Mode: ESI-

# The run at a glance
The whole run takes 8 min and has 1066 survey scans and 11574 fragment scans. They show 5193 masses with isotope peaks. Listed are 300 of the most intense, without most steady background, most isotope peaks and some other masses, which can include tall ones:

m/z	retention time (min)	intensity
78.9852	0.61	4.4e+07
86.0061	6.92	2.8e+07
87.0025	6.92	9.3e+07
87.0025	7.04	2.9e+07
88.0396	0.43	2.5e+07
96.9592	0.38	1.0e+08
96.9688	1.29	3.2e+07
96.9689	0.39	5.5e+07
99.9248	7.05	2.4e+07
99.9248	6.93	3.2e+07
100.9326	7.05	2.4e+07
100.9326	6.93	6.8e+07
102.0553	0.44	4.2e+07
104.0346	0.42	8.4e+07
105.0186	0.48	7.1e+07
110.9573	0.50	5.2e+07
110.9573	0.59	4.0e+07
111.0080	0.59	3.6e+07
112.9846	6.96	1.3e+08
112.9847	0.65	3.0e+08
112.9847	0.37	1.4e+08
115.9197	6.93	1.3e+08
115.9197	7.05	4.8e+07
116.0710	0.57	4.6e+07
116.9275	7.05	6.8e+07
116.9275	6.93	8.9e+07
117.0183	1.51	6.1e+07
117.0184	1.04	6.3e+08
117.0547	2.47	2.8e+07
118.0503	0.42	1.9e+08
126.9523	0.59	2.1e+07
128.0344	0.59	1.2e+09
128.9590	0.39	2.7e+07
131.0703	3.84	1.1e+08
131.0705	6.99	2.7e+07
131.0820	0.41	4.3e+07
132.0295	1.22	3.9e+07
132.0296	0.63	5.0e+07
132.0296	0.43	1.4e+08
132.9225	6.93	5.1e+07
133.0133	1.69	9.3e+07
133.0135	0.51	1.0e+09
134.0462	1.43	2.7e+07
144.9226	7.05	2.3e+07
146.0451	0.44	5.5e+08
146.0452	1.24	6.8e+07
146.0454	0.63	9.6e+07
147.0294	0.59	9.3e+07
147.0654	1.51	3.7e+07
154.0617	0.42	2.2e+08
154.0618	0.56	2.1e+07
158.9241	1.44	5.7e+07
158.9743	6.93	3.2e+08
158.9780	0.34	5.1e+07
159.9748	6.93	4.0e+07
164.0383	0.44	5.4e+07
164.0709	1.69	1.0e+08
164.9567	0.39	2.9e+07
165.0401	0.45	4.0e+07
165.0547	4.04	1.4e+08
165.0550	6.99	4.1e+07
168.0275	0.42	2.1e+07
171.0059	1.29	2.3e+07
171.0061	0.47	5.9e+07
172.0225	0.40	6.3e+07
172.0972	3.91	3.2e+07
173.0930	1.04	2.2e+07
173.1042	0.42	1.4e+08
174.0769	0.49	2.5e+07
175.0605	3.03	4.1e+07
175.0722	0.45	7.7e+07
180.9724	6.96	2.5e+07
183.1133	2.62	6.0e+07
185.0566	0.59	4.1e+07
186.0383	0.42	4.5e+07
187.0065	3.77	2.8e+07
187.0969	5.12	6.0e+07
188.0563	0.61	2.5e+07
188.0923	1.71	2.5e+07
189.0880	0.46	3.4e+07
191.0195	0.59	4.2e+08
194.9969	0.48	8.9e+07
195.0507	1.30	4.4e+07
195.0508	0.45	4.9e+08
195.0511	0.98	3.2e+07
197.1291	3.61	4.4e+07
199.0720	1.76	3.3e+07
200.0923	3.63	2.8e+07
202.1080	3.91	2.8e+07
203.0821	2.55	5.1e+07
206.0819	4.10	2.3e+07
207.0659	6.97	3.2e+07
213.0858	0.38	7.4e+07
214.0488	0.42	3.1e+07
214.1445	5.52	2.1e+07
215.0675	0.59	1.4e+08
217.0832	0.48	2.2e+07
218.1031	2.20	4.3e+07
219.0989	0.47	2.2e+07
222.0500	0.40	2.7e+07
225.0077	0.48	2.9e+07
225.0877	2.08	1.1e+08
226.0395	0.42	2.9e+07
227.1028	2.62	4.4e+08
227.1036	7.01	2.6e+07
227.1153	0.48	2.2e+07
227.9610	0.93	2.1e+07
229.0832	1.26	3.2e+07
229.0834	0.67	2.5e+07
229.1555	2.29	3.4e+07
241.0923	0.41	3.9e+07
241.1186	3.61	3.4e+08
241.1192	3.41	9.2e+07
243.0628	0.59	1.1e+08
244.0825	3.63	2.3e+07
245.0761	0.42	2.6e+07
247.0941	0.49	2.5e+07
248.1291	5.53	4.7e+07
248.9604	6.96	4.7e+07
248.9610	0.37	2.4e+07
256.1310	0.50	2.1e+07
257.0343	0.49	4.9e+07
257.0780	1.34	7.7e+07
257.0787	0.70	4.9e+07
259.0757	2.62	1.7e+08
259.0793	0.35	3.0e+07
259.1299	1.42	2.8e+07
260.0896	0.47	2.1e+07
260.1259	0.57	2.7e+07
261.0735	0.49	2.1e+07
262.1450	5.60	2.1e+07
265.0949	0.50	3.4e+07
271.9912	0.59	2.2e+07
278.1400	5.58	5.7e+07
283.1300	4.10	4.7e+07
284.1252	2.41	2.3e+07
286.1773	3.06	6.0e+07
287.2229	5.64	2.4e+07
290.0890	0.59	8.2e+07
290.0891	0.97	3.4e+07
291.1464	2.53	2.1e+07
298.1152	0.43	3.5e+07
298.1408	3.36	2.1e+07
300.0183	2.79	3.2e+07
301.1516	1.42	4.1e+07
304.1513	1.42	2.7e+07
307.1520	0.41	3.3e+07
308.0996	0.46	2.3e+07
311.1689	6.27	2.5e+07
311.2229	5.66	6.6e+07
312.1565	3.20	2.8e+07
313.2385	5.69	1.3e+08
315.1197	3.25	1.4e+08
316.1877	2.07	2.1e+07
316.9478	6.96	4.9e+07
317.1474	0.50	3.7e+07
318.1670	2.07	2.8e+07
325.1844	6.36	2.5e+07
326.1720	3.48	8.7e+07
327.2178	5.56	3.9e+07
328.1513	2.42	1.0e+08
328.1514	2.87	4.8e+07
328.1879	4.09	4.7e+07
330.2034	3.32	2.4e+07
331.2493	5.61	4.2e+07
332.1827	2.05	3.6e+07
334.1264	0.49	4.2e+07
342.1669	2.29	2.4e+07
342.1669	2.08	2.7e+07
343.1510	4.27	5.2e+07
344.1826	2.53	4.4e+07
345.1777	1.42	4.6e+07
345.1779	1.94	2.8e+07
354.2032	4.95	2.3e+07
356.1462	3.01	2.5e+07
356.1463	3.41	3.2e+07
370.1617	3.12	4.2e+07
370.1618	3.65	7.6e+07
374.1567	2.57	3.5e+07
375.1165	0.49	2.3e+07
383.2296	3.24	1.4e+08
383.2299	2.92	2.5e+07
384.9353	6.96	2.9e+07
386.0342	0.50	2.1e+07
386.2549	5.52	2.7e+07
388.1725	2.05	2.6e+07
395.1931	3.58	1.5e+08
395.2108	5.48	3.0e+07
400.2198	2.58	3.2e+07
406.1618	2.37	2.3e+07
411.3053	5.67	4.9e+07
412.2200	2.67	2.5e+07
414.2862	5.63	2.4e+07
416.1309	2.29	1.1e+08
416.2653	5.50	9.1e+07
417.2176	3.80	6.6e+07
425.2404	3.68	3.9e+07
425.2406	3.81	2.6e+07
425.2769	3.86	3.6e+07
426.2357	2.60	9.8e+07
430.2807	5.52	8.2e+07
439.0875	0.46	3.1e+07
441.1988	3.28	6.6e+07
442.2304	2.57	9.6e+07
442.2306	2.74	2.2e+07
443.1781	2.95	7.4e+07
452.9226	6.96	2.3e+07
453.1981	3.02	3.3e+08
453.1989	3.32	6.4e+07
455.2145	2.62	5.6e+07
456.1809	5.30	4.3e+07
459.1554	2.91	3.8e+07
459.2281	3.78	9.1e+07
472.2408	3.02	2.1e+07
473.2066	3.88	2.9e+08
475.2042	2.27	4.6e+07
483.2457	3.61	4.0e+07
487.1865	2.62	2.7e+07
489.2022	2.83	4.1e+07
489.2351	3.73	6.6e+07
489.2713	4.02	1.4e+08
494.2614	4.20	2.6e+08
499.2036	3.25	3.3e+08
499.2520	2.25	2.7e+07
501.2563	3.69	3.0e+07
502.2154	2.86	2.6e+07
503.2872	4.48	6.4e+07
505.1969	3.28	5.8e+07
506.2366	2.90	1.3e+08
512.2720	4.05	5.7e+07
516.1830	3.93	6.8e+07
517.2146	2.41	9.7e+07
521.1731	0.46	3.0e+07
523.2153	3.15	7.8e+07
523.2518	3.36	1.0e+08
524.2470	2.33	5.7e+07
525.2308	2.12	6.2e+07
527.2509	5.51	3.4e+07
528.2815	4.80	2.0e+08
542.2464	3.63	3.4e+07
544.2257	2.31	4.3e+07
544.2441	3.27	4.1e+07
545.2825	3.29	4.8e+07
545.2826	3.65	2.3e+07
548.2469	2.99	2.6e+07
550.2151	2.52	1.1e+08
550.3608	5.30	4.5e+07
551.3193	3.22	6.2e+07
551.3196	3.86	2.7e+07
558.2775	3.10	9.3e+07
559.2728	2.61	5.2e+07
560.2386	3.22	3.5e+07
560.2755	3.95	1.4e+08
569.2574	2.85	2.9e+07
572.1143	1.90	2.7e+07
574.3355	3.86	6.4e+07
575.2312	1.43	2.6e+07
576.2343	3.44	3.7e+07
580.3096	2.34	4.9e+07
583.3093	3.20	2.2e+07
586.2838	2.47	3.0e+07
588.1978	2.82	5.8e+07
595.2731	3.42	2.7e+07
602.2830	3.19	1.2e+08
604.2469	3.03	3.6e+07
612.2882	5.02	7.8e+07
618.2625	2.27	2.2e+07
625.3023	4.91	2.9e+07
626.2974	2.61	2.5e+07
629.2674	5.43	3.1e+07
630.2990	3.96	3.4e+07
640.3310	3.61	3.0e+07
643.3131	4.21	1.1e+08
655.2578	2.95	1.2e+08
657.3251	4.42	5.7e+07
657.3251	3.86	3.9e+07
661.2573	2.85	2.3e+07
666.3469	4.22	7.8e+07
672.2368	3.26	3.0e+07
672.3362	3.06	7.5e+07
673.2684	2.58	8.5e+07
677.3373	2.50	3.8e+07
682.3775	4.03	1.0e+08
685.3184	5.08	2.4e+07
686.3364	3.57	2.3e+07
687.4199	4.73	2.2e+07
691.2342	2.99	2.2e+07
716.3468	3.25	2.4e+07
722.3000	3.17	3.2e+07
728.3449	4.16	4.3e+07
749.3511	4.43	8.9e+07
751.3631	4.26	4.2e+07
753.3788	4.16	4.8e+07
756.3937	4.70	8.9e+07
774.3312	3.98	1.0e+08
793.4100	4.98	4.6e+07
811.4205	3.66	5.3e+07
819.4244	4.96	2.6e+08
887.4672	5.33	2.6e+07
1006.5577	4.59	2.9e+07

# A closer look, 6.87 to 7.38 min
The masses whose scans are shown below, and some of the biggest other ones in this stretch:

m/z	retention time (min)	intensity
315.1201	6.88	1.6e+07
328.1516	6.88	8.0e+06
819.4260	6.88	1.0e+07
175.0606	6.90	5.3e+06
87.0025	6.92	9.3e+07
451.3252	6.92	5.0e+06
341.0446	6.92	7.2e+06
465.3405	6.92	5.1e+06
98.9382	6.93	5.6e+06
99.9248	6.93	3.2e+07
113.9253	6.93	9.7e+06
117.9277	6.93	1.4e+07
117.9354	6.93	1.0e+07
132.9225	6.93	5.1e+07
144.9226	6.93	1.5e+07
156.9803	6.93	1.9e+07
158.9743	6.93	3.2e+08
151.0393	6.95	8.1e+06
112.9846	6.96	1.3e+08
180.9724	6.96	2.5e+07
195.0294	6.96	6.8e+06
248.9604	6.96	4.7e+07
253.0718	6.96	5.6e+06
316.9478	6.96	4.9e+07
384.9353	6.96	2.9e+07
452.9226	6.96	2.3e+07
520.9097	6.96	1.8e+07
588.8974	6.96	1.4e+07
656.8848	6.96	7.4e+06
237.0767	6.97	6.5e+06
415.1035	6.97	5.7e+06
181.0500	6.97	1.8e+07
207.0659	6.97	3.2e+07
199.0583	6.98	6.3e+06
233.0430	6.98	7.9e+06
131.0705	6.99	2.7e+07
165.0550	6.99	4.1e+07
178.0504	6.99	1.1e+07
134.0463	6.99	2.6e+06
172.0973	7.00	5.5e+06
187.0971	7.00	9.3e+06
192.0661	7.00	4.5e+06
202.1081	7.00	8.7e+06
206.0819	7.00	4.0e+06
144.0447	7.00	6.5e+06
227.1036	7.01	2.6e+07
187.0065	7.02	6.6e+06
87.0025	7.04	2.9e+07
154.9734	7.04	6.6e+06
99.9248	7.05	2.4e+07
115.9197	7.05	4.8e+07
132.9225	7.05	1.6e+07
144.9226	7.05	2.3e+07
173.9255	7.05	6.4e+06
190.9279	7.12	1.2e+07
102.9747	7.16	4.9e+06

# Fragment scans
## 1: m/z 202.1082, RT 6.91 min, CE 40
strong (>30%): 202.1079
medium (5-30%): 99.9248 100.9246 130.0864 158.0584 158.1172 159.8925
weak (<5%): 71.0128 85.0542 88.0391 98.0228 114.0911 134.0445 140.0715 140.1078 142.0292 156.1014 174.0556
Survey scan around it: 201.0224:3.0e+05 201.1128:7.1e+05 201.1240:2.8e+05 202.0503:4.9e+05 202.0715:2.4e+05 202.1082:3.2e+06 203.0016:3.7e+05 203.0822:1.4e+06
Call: The ion is C9H16NO4-. Estimated probability 0.99. Class: Carboxylic acids and derivatives.
Peak assignments: m/z 71.0128 C3H3O2- | m/z 88.0391 C3H6NO2- | m/z 98.0228 C4H4NO2- | m/z 114.0911 C6H12NO- | m/z 130.0864 C6H12NO2- | m/z 134.0445 C4H8NO4- | m/z 140.0715 C7H10NO2- | m/z 140.1078 C8H14NO- | m/z 156.1014 C8H14NO2- | m/z 158.1172 C8H16NO2- | m/z 202.1079 precursor

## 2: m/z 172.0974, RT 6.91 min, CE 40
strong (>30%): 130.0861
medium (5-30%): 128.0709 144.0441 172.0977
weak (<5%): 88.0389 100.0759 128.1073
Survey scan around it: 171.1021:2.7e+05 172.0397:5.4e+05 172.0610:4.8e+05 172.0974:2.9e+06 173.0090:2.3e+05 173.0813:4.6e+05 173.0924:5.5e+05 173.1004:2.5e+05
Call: Ion C8H14NO3-, likely [M-H]- of C8H15NO3; structure open. Estimated probability 0.99. Class: Carboxylic acids and derivatives.
Peak assignments: m/z 88.0389 C3H6NO2- | m/z 128.0709 C6H10NO2- | m/z 130.0861 C6H12NO2- | m/z 172.0977 precursor
Ranked candidates for C8H15NO3 [M-H]-: 0.15 N-acetyl-l-leucine, CC(=O)NC(CC(C)C)C(=O)O | 0.07 N-Acetyl-allo-isoleucine, CCC(C)C(NC(C)=O)C(=O)O | 0.04 N-acetyl-d-norleucine, CCCCC(NC(C)=O)C(=O)O | 0.74 none of these

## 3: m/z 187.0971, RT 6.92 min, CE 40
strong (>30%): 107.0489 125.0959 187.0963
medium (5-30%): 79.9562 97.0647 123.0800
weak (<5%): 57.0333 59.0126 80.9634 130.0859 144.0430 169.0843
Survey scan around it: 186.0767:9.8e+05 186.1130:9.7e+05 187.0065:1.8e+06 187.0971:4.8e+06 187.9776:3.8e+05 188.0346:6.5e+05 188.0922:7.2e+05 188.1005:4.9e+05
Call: Ion C9H15O4-, likely [M-H]- of C9H16O4; structure open. Estimated probability 0.99. Class: Fatty Acyls.
Peak assignments: m/z 97.0647 C6H9O- | m/z 107.0489 C7H7O- | m/z 123.0800 C8H11O- | m/z 125.0959 C8H13O- | m/z 187.0963 precursor
Ranked candidates for C9H16O4 [M-H]-: 0.37 Azelaic acid, O=C(O)CCCCCCCC(=O)O | 0.12 3-ethylheptanedioic acid, CCC(CCCC(=O)O)CC(=O)O | 0.10 3,4-dimethylheptanedioic acid, CC(CCC(=O)O)C(C)CC(=O)O | 0.41 none of these

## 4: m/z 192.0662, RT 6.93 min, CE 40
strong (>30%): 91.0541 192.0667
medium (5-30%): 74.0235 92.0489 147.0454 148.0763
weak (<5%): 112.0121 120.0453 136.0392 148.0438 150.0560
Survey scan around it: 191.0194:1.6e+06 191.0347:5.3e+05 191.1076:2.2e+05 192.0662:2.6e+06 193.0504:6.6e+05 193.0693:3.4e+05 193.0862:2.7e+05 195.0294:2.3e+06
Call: Ion C10H10NO3-, likely [M-H]- of C10H11NO3; structure open. Estimated probability 1.00.
Peak assignments: m/z 74.0235 C2H4NO2- | m/z 91.0541 C7H7- | m/z 92.0489 C6H6N- | m/z 120.0453 C7H6NO- | m/z 136.0392 C7H6NO2- | m/z 148.0763 C9H10NO- | m/z 150.0560 C8H8NO2- | m/z 192.0667 precursor
Ranked candidates for C10H11NO3 [M-H]-: 0.30 N-Formyl-phenylalanine, O=CNC(Cc1ccccc1)C(=O)O | 0.70 none of these

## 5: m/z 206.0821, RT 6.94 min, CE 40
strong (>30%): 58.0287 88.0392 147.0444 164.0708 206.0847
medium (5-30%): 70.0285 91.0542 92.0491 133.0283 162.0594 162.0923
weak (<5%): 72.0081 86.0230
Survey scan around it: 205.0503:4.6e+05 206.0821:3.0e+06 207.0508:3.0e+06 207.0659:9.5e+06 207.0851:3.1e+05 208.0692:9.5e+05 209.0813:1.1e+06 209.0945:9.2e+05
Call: [M-H]- of C11H13NO3. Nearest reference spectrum N-acetylphenylalanine, C(=O)(O)C(Cc1ccccc1)NC(C)=O; the fit is partial, so an isomer is as likely. (Organic acids and derivatives > Carboxylic acids and derivatives).
Peak assignments: m/z 58.0287 C2H4NO- | m/z 70.0285 C3H4NO- | m/z 72.0081 C2H2NO2- | m/z 91.0542 C7H7- | m/z 147.0444 C9H7O2- | m/z 162.0923 C10H12NO- | m/z 164.0708 C9H10NO2-

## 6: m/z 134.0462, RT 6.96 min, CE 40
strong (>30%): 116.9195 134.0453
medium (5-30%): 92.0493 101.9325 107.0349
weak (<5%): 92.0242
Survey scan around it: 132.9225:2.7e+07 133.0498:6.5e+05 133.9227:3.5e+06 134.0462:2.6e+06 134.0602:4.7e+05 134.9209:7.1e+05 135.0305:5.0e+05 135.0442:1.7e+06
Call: The ion is C5H4N5-. The spectrum may be mixed.

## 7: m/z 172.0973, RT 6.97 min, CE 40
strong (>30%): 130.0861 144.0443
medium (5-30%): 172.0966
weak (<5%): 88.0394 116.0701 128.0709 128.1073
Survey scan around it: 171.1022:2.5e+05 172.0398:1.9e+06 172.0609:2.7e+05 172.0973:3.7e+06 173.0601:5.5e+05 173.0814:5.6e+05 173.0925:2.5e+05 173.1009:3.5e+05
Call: Ion C8H14NO3-, likely [M-H]- of C8H15NO3; structure open. Estimated probability 0.98. Class: Carboxylic acids and derivatives.
Peak assignments: m/z 88.0394 C3H6NO2- | m/z 130.0861 C6H12NO2- | m/z 172.0966 precursor
Ranked candidates for C8H15NO3 [M-H]-: 0.15 N-acetyl-l-leucine, CC(=O)NC(CC(C)C)C(=O)O | 0.07 N-Acetyl-allo-isoleucine, CCC(C)C(NC(C)=O)C(=O)O | 0.04 N-acetyl-d-norleucine, CCCCC(NC(C)=O)C(=O)O | 0.74 none of these

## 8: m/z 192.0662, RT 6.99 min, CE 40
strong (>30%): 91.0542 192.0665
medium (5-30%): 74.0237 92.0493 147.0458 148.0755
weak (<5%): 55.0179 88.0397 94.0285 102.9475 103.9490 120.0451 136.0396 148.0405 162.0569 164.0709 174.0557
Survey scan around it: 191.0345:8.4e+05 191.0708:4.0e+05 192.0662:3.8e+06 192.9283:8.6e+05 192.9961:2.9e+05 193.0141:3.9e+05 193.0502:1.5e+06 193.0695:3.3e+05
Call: Ion C10H10NO3-, likely [M-H]- of C10H11NO3; structure open. Estimated probability 0.98.
Peak assignments: m/z 55.0179 C3H3O- | m/z 74.0237 C2H4NO2- | m/z 88.0397 C3H6NO2- | m/z 91.0542 C7H7- | m/z 92.0493 C6H6N- | m/z 94.0285 C5H4NO- | m/z 120.0451 C7H6NO- | m/z 136.0396 C7H6NO2- | m/z 148.0405 C8H6NO2- | m/z 148.0755 C9H10NO- | m/z 164.0709 C9H10NO2- | m/z 174.0557 C10H8NO2- | m/z 192.0665 precursor
Ranked candidates for C10H11NO3 [M-H]-: 0.29 N-Formyl-phenylalanine, O=CNC(Cc1ccccc1)C(=O)O | 0.71 none of these

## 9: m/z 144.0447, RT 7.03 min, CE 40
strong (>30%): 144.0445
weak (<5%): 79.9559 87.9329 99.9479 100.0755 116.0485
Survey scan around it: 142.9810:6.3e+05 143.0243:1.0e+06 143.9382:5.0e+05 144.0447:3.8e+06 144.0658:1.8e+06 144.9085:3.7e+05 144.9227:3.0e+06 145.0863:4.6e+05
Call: Ion formula probably C9H6NO-. This scan alone may not settle the call.

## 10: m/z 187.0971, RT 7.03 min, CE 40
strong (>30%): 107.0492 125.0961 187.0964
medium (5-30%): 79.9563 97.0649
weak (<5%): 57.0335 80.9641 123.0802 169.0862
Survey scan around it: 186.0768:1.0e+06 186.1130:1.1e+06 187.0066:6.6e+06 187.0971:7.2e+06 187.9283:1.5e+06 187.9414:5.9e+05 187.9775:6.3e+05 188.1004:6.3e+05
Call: Ion C9H15O4-, likely [M-H]- of C9H16O4; structure open. Estimated probability 0.99. Class: Fatty Acyls.
Peak assignments: m/z 97.0649 C6H9O- | m/z 107.0492 C7H7O- | m/z 123.0802 C8H11O- | m/z 125.0961 C8H13O- | m/z 187.0964 precursor
Ranked candidates for C9H16O4 [M-H]-: 0.37 Azelaic acid, O=C(O)CCCCCCCC(=O)O | 0.12 3-ethylheptanedioic acid, CCC(CCCC(=O)O)CC(=O)O | 0.10 3,4-dimethylheptanedioic acid, CC(CCC(=O)O)C(C)CC(=O)O | 0.41 none of these

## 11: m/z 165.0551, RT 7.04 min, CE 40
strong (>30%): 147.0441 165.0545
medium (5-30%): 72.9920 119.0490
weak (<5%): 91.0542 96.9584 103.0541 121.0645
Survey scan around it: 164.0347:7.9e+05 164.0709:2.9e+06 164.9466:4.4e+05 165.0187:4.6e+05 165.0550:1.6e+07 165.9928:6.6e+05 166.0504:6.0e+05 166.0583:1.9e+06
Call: C9H10O3, seen as [M-H]-. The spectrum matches 3-phenyllactic acid, O=C(O)C(O)Cc1ccccc1 (MSI level 2). Could also be Tropic acid (O=C(O)C(CO)c1ccccc1). Belongs to Phenylpropanoic acids.
Peak assignments: m/z 72.9920 C2HO3- | m/z 91.0542 C7H7- | m/z 103.0541 C8H7- | m/z 119.0490 C8H7O- | m/z 147.0441 C9H7O2- | m/z 165.0545 precursor

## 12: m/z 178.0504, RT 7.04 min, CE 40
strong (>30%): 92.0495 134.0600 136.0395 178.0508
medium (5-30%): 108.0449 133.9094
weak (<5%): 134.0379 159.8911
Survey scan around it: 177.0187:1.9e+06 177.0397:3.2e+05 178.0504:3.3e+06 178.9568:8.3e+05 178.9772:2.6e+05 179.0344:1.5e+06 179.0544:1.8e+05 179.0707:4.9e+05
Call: Ion C9H8NO3-, likely [M-H]- of C9H9NO3; structure open. Estimated probability 1.00.
Peak assignments: m/z 92.0495 C6H6N- | m/z 108.0449 C6H6NO- | m/z 134.0600 C8H8NO- | m/z 136.0395 C7H6NO2- | m/z 178.0508 precursor
Ranked candidates for C9H9NO3 [M-H]-: 0.44 N-Acetylanthranilic acid, CC(=O)Nc1ccccc1C(=O)O | 0.19 4-Acetamidobenzoic acid, CC(=O)Nc1ccc(C(=O)O)cc1 | 0.37 none of these

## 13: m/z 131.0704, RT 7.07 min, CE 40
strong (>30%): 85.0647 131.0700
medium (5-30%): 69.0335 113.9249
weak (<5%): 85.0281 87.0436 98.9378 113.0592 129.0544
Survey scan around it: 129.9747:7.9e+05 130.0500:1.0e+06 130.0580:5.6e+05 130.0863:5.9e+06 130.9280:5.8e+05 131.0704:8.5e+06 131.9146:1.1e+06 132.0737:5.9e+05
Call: The ion is C6H11O3-. Estimated probability 1.00. Class: Fatty Acyls.
Peak assignments: m/z 69.0335 C4H5O- | m/z 85.0647 C5H9O- | m/z 131.0700 precursor

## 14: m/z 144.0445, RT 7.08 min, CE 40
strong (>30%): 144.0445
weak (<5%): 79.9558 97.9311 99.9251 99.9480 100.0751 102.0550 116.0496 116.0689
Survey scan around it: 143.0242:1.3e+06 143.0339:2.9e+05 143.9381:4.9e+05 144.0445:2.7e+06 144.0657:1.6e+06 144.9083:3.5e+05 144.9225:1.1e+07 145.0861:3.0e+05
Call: Ion formula probably C9H6NO-. This scan alone may not settle the call.

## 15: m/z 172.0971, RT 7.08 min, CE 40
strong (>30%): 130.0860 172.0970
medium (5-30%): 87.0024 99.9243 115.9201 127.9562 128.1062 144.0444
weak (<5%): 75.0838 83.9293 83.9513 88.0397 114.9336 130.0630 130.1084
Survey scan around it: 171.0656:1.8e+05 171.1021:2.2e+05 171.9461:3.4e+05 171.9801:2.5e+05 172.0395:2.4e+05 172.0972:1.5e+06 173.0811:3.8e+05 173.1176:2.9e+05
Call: Ion C8H14NO3-, likely [M-H]- of C8H15NO3; structure open. Estimated probability 0.99. Class: Carboxylic acids and derivatives.
Peak assignments: m/z 128.1062 C7H14NO- | m/z 130.0860 C6H12NO2- | m/z 172.0970 precursor
Ranked candidates for C8H15NO3 [M-H]-: 0.38 N-acetyl-l-leucine, CC(=O)NC(CC(C)C)C(=O)O | 0.06 N-Acetyl-allo-isoleucine, CCC(C)C(NC(C)=O)C(=O)O | 0.04 N-acetyl-d-norleucine, CCCCC(NC(C)=O)C(=O)O | 0.52 none of these

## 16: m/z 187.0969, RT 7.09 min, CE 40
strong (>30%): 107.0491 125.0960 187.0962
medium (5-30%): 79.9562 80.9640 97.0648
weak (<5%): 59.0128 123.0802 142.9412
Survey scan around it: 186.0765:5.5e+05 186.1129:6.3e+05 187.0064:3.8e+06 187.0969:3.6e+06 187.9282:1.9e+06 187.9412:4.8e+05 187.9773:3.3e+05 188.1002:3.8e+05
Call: Ion C9H15O4-, likely [M-H]- of C9H16O4; structure open. Estimated probability 0.99. Class: Fatty Acyls.
Peak assignments: m/z 97.0648 C6H9O- | m/z 107.0491 C7H7O- | m/z 125.0960 C8H13O- | m/z 187.0962 precursor
Ranked candidates for C9H16O4 [M-H]-: 0.37 Azelaic acid, O=C(O)CCCCCCCC(=O)O | 0.12 3-ethylheptanedioic acid, CCC(CCCC(=O)O)CC(=O)O | 0.10 3,4-dimethylheptanedioic acid, CC(CCC(=O)O)C(C)CC(=O)O | 0.41 none of these

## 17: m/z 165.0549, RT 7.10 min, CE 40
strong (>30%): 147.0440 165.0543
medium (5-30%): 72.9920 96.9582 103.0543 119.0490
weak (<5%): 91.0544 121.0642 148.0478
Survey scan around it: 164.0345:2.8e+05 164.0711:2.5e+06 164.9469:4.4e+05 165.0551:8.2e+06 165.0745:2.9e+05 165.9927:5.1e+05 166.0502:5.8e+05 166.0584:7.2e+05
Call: Neutral formula C9H10O3 ([M-H]-); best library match 3-phenyllactic acid, SMILES O=C(O)C(O)Cc1ccccc1. The isomer Tropic acid (O=C(O)C(CO)c1ccccc1) fits about as well. (Phenylpropanoic acids).
Peak assignments: m/z 72.9920 C2HO3- | m/z 91.0544 C7H7- | m/z 103.0543 C8H7- | m/z 119.0490 C8H7O- | m/z 147.0440 C9H7O2- | m/z 165.0543 precursor

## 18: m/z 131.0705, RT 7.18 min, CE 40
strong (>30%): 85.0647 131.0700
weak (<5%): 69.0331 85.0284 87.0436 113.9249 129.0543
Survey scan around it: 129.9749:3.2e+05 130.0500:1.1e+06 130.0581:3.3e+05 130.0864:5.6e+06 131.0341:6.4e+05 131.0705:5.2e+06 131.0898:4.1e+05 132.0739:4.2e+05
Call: The ion is C6H11O3-. Estimated probability 1.00. Class: Fatty Acyls.
Peak assignments: m/z 69.0331 C4H5O- | m/z 85.0647 C5H9O- | m/z 87.0436 C4H7O2- | m/z 131.0700 precursor

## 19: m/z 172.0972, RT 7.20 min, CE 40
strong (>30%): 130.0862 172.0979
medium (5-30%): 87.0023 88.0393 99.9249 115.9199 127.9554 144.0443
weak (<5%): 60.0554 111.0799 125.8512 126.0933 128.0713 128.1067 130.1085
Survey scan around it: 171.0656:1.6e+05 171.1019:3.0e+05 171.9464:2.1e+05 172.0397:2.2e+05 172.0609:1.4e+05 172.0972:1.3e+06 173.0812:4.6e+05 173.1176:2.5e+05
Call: Ion C8H14NO3-, likely [M-H]- of C8H15NO3; structure open. Estimated probability 1.00. Class: Carboxylic acids and derivatives.
Peak assignments: m/z 88.0393 C3H6NO2- | m/z 130.0862 C6H12NO2- | m/z 172.0979 precursor
Ranked candidates for C8H15NO3 [M-H]-: 0.38 N-acetyl-l-leucine, CC(=O)NC(CC(C)C)C(=O)O | 0.06 N-Acetyl-allo-isoleucine, CCC(C)C(NC(C)=O)C(=O)O | 0.04 N-acetyl-d-norleucine, CCCCC(NC(C)=O)C(=O)O | 0.52 none of these

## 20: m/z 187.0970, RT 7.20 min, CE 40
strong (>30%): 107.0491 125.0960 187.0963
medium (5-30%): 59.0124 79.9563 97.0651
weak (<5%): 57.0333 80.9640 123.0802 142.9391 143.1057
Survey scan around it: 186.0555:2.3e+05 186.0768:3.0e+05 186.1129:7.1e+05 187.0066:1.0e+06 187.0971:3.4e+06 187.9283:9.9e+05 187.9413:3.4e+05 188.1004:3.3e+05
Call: Ion C9H15O4-, likely [M-H]- of C9H16O4; structure open. Estimated probability 0.99. Class: Fatty Acyls.
Peak assignments: m/z 59.0124 C2H3O2- | m/z 97.0651 C6H9O- | m/z 107.0491 C7H7O- | m/z 123.0802 C8H11O- | m/z 125.0960 C8H13O- | m/z 187.0963 precursor
Ranked candidates for C9H16O4 [M-H]-: 0.37 Azelaic acid, O=C(O)CCCCCCCC(=O)O | 0.12 3-ethylheptanedioic acid, CCC(CCCC(=O)O)CC(=O)O | 0.10 3,4-dimethylheptanedioic acid, CC(CCC(=O)O)C(C)CC(=O)O | 0.41 none of these

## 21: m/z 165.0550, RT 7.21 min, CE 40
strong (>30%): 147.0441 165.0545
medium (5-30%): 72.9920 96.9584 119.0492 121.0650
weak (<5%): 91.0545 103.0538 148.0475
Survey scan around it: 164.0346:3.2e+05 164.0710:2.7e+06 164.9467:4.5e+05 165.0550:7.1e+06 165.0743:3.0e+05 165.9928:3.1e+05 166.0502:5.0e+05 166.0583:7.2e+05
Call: Putatively 3-phenyllactic acid (C9H10O3, [M-H]-): O=C(O)C(O)Cc1ccccc1 The isomer Tropic acid (O=C(O)C(CO)c1ccccc1) fits about as well. (Phenylpropanoids and polyketides / Phenylpropanoic acids).
Peak assignments: m/z 72.9920 C2HO3- | m/z 91.0545 C7H7- | m/z 103.0538 C8H7- | m/z 119.0492 C8H7O- | m/z 147.0441 C9H7O2- | m/z 165.0545 precursor

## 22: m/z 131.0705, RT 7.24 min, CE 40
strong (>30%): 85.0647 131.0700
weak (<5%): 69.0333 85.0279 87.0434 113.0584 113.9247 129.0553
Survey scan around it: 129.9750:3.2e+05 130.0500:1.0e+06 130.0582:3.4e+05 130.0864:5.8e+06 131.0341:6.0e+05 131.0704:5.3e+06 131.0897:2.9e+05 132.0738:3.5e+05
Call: The ion is C6H11O3-. Estimated probability 1.00. Class: Fatty Acyls.
Peak assignments: m/z 85.0279 C4H5O2- | m/z 85.0647 C5H9O- | m/z 87.0434 C4H7O2- | m/z 131.0700 precursor

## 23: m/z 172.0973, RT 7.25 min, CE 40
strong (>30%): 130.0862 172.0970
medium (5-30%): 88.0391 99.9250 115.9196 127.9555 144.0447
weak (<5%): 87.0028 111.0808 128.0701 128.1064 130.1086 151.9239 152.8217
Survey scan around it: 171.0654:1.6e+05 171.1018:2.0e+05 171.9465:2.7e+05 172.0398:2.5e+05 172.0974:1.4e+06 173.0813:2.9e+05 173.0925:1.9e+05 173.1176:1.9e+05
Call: Ion C8H14NO3-, likely [M-H]- of C8H15NO3; structure open. Estimated probability 0.93. Class: Carboxylic acids and derivatives. This scan alone may not settle the call.
Peak assignments: m/z 88.0391 C3H6NO2- | m/z 128.1064 C7H14NO- | m/z 130.0862 C6H12NO2- | m/z 172.0970 precursor
Ranked candidates for C8H15NO3 [M-H]-: 0.35 N-acetyl-l-leucine, CC(=O)NC(CC(C)C)C(=O)O | 0.06 N-Acetyl-allo-isoleucine, CCC(C)C(NC(C)=O)C(=O)O | 0.04 N-acetyl-d-norleucine, CCCCC(NC(C)=O)C(=O)O | 0.55 none of these

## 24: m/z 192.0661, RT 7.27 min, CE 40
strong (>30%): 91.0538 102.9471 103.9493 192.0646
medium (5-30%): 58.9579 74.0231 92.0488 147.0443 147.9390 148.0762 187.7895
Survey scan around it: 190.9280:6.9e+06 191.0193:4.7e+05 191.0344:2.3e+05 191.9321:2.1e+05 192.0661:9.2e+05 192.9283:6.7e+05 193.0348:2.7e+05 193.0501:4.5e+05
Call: The ion is C10H10NO3-.

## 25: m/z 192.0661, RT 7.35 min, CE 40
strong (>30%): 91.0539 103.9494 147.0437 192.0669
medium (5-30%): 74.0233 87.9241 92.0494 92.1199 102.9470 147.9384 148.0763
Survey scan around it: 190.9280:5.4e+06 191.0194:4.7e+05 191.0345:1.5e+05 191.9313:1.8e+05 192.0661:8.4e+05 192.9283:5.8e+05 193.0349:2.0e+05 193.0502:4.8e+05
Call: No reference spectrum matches. Formula: undetermined. Losses from the precursor: CO2 to 148.0763, CH3NO to 147.0437. By mass alone: 74.0233 C2H4NO2-.

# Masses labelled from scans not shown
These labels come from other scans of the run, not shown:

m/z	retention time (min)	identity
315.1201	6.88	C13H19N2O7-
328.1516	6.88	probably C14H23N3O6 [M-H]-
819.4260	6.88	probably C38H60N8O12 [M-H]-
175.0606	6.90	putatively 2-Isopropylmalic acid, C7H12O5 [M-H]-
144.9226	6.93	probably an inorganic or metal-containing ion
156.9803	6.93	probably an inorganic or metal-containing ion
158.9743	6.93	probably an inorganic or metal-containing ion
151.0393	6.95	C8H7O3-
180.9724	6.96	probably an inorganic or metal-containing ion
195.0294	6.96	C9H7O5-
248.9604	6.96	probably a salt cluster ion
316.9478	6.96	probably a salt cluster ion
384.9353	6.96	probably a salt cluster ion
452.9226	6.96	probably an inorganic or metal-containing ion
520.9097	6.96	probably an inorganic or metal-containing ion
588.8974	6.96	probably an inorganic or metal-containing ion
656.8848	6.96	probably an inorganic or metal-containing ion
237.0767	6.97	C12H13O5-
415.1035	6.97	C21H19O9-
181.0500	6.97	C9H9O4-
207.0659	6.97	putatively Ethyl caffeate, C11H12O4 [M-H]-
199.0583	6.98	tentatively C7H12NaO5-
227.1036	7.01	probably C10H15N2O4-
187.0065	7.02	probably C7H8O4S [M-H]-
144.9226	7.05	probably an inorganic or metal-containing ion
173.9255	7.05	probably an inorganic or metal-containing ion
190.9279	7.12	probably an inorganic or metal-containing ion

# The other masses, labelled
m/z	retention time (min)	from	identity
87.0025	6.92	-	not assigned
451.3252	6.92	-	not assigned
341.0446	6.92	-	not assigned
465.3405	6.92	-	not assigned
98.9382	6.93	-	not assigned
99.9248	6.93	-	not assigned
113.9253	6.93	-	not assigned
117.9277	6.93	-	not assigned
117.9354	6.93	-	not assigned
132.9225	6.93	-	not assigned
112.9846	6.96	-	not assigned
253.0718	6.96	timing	probably [M+HCOO]- of the molecule that gives 207.0659 (putatively Ethyl caffeate)
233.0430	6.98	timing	probably [M-H+HCOONa]- of the molecule that gives 165.0550 (putatively 3-phenyllactic acid or an isomer)
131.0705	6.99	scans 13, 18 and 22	C6H11O3-
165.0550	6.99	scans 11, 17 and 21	putatively 3-phenyllactic acid or an isomer, C9H10O3 [M-H]-
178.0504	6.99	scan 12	probably C9H9NO3 [M-H]-
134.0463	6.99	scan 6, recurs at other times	probably C5H4N5- (the spectrum may be mixed) (perhaps background, or a peak's tail)
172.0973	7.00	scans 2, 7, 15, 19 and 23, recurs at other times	probably C8H15NO3 [M-H]- (perhaps background, or a peak's tail)
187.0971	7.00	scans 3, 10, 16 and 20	probably C9H16O4 [M-H]-
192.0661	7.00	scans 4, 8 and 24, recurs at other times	probably C10H11NO3 [M-H]- (perhaps background, or a peak's tail)
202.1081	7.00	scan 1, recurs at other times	C9H16NO4- (perhaps background, or a peak's tail)
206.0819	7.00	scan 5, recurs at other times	tentatively N-acetylphenylalanine or an isomer, C11H13NO3 [M-H]- (perhaps background, or a peak's tail)
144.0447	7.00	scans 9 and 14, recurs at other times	tentatively C9H6NO- (perhaps background, or a peak's tail)
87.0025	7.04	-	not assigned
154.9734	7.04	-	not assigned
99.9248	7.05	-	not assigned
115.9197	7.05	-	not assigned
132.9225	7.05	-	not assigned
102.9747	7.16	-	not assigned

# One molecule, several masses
- At 6.97 min, 2 masses probably come from one molecule, putatively Ethyl caffeate (C11H12O4): 207.0659 [M-H]- and 253.0718 [M+HCOO]-.
- At 6.99 min, 2 masses probably come from one molecule, putatively 3-phenyllactic acid or an isomer (C9H10O3): 165.0550 [M-H]- and 233.0430 [M-H+HCOONa]-.